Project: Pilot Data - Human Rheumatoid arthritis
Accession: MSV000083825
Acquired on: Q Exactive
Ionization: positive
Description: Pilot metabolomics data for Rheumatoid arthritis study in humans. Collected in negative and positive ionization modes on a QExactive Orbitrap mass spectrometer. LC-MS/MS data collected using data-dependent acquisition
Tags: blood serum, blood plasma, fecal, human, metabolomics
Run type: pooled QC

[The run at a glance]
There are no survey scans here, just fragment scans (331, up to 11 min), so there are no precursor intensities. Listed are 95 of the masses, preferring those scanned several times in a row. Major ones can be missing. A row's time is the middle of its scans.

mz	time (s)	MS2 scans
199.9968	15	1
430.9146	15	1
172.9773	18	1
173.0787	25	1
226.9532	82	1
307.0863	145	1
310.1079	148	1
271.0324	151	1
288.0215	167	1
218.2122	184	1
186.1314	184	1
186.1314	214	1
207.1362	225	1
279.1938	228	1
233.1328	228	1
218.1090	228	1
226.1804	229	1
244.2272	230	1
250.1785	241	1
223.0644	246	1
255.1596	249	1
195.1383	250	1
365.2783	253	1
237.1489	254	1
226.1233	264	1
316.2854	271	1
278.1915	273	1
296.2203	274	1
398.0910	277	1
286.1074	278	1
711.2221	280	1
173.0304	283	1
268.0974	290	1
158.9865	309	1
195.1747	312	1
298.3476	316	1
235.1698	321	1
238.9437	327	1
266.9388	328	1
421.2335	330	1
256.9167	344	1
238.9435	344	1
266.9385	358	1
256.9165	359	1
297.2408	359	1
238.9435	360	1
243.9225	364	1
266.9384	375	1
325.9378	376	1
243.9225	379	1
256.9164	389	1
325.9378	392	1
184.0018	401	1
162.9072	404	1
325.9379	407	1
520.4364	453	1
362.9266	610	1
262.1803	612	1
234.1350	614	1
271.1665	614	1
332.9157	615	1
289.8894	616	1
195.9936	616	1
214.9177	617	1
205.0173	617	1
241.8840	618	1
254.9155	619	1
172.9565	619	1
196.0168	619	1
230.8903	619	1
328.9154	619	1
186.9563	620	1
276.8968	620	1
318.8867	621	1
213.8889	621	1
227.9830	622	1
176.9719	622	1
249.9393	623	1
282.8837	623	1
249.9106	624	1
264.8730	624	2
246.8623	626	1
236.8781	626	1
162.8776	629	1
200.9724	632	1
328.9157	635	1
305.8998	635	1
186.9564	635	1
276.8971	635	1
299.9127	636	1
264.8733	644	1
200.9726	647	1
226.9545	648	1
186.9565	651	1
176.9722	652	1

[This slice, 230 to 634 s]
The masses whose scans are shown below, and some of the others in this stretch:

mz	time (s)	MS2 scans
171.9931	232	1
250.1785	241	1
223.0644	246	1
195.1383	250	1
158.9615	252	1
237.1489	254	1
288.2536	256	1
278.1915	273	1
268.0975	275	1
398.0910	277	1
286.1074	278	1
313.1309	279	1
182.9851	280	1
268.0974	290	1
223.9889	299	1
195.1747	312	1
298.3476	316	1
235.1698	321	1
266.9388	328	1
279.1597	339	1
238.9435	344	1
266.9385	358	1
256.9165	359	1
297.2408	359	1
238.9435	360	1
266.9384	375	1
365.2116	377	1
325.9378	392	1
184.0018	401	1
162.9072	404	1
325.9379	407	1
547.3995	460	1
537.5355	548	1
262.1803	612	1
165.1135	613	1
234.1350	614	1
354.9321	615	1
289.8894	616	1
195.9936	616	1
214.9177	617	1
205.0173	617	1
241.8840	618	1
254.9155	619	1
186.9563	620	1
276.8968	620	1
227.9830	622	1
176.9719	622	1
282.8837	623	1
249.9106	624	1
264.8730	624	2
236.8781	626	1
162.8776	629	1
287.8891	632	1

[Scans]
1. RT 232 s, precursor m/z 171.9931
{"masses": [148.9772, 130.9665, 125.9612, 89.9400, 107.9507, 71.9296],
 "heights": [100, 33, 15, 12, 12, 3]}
Reads as inorganic or metal-containing ion.

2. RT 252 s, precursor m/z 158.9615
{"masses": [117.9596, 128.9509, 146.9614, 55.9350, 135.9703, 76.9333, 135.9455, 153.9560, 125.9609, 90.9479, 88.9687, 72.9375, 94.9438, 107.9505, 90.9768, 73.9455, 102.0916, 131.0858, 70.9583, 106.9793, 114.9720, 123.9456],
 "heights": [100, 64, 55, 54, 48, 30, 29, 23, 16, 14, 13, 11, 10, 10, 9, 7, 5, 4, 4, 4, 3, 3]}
Reads as salt cluster ion.

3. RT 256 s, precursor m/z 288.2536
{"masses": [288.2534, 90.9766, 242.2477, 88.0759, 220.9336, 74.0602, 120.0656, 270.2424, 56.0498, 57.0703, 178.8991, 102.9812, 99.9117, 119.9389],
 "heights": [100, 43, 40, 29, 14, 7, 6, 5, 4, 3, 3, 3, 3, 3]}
Precursor loses H2O to 270.2424, CH2O2 to 242.2477. Assigned ions: 270.2424 C16H32NO2+, 242.2477 C15H32NO+, 120.0656 C4H10NO3+, 88.0759 C4H10NO+, 74.0602 C3H8NO+, 56.0498 C3H6N+. Ion formula C16H34NO3+; adduct and structure open. Class: Carboxylic acids and derivatives.

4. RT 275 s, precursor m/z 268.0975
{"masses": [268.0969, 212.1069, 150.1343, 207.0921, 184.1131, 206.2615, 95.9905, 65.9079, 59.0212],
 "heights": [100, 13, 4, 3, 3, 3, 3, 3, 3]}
Fragments: 212.1069 C14H14NO+, 184.1131 C13H14N+. Tentative composition C16H14NO3+.

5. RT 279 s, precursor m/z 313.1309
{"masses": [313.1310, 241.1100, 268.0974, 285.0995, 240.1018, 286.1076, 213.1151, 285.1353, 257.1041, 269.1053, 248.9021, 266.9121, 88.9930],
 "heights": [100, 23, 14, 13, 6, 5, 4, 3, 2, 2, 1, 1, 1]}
Precursor loses CO to 285.1353, C2H4 to 285.0995. Tentative formulas, best first: C16H17N4O3+ 0.13.

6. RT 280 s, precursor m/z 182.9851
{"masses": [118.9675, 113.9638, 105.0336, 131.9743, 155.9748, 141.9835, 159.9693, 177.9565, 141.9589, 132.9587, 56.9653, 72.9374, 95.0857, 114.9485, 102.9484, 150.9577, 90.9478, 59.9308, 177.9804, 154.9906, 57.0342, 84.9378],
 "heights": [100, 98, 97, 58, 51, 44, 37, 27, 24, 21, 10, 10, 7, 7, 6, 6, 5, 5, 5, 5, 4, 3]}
Reads as inorganic or metal-containing ion.

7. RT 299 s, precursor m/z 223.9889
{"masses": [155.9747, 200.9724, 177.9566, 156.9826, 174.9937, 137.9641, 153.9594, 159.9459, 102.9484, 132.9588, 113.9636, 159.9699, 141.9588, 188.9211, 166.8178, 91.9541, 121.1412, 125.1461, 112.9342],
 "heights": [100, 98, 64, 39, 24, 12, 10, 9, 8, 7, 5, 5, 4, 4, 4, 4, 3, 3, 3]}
Reads as inorganic or metal-containing ion.

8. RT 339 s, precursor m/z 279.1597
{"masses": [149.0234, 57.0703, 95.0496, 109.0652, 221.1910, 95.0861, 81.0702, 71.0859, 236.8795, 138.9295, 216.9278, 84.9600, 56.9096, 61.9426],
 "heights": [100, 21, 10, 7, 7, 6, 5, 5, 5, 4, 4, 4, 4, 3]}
Assigned ions: 149.0234 C8H5O3+, 109.0652 C7H9O+, 95.0861 C7H11+, 95.0496 C6H7O+, 81.0702 C6H9+, 57.0703 C4H9+. [M+H]+ of C16H22O4; a weak lead is Diisobutyl phthalate, CC(C)COC(=O)c1ccccc1C(=O)OCC(C)C or something close to it. Class: Benzene and substituted derivatives.
Candidates for C16H22O4 [M+H]+, with the chance of each: 0.34 Diisobutyl phthalate, CC(C)COC(=O)c1ccccc1C(=O)OCC(C)C; 0.12 Dibutyl phthalate, CCCCOC(=O)c1ccccc1C(=O)OCCCC; 0.06 MEHP, CCCCC(CC)COC(=O)c1ccccc1C(=O)O; 0.06 Octyl hydrogen phthalate, CCCCCCCCOC(=O)c1ccccc1C(=O)O; 0.05 2-Methyl butyl propyl phthalate, CCCOC(=O)c1ccccc1C(=O)OCC(C)CC; 0.37 none of these

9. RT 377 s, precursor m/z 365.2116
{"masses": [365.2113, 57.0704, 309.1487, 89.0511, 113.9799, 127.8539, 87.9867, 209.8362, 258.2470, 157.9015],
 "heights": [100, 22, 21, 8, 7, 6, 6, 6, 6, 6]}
Precursor loses C4H8 to 309.1487. Assigned ions: 309.1487 C20H21O3+, 57.0704 C4H9+. Ion C24H29O3+, likely [M+H]+ of C24H28O3; structure open.

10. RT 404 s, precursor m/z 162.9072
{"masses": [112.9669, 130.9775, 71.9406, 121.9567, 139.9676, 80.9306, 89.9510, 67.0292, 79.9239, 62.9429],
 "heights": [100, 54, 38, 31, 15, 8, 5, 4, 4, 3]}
Reads as inorganic or metal-containing ion.

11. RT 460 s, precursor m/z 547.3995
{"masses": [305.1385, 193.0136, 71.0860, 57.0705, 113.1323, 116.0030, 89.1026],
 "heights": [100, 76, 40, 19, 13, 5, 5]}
Fragments: 305.1385 C17H21O5+, 193.0136 C9H5O5+. Ion C33H55O6+, likely [M+H]+ of C33H54O6; structure open.

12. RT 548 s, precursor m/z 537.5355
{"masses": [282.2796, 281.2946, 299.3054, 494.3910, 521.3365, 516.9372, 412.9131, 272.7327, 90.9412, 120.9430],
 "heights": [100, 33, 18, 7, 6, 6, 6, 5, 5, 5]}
Assigned product ions: 299.3054 C18H39N2O+, 282.2796 C18H36NO+, 281.2946 C18H37N2+. [M+H]+ of C34H68N2O2; probably N-[2-(hexadecanoylamino)ethyl]hexadecanamide, CCCCCCCCCCCCCCCC(=O)NCCNC(=O)CCCCCCCCCCCCCCC or a near isomer.

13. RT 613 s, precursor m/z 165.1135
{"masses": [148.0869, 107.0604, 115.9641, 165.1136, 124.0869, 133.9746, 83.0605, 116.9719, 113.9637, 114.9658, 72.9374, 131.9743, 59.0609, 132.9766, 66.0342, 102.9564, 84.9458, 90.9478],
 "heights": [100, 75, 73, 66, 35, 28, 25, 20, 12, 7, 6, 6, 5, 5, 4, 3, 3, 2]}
Precursor loses NH3 to 148.0869. Assigned product ions: 148.0869 C8H10N3+, 124.0869 C6H10N3+, 107.0604 C6H7N2+, 83.0605 C4H7N2+, 59.0609 C2H7N2+. Tentative composition C8H13N4+.

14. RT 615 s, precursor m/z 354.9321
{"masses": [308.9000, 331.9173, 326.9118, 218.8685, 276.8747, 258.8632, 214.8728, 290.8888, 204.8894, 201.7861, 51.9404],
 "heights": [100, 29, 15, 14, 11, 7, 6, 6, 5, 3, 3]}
Reads as inorganic or metal-containing ion.

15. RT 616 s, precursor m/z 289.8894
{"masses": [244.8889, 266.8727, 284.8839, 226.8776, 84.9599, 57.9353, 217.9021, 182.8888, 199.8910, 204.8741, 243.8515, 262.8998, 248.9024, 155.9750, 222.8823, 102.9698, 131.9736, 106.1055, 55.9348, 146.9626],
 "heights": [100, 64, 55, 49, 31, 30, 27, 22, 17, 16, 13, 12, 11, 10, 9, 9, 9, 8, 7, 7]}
Reads as inorganic or metal-containing ion.

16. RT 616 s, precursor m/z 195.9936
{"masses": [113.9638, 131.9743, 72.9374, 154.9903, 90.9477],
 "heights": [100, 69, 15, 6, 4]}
Reads as inorganic or metal-containing ion.

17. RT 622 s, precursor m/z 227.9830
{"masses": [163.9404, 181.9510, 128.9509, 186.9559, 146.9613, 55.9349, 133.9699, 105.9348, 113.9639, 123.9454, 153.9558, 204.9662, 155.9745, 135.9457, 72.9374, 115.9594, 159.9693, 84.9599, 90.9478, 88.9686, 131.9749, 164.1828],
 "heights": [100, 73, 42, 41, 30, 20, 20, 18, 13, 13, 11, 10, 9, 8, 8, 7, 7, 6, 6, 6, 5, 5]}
Reads as inorganic or metal-containing ion.

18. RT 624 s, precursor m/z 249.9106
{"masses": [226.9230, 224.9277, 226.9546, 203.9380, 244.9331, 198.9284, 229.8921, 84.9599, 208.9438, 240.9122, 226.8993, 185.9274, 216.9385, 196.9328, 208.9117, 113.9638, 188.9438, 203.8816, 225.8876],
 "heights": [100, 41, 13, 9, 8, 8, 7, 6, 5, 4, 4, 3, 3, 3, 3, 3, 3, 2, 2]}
Reads as inorganic or metal-containing ion.

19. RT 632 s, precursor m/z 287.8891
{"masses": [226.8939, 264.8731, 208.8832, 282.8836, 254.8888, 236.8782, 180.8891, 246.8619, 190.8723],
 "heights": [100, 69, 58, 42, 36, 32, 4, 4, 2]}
Reads as inorganic or metal-containing ion.

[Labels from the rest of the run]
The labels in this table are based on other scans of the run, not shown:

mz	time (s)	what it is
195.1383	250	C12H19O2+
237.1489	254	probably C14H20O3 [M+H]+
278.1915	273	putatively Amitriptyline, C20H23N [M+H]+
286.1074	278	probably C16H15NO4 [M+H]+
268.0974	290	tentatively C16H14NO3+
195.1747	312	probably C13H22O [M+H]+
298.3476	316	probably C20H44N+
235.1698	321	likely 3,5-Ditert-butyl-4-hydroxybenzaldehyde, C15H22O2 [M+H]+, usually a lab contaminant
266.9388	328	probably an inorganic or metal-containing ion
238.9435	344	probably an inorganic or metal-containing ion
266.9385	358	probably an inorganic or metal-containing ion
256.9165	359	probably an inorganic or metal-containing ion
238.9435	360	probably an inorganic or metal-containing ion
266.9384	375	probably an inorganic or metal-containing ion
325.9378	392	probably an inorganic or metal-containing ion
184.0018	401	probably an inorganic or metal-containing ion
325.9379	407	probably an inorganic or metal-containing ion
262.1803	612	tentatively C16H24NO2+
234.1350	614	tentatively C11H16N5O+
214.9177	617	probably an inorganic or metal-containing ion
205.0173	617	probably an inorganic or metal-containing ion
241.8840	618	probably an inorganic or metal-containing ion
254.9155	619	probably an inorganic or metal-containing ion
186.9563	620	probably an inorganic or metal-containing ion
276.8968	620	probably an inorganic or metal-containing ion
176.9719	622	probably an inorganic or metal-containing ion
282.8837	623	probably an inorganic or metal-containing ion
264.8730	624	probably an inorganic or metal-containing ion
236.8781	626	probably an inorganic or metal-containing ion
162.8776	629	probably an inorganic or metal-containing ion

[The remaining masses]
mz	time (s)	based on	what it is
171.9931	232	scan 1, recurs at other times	probably an inorganic or metal-containing ion (perhaps background, or a peak's tail)
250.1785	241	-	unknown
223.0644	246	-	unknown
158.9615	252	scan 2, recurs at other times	probably a salt cluster ion (perhaps background, or a peak's tail)
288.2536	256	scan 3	C16H34NO3+
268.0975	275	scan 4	tentatively C16H14NO3+
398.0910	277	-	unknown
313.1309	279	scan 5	unknown
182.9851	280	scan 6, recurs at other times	probably an inorganic or metal-containing ion (perhaps background, or a peak's tail)
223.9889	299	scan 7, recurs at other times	probably an inorganic or metal-containing ion (perhaps background, or a peak's tail)
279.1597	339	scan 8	tentatively Diisobutyl phthalate or an isomer, C16H22O4 [M+H]+, usually a lab contaminant
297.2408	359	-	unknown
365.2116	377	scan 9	probably C24H28O3 [M+H]+
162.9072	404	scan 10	probably an inorganic or metal-containing ion
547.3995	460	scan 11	probably C33H54O6 [M+H]+
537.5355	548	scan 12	likely N-[2-(hexadecanoylamino)ethyl]hexadecanamide or an isomer, C34H68N2O2 [M+H]+, usually a lab contaminant
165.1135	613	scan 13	tentatively C8H13N4+
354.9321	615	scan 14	probably an inorganic or metal-containing ion
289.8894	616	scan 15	probably an inorganic or metal-containing ion
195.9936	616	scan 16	probably an inorganic or metal-containing ion
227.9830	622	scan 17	probably an inorganic or metal-containing ion
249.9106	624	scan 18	probably an inorganic or metal-containing ion
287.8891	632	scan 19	probably an inorganic or metal-containing ion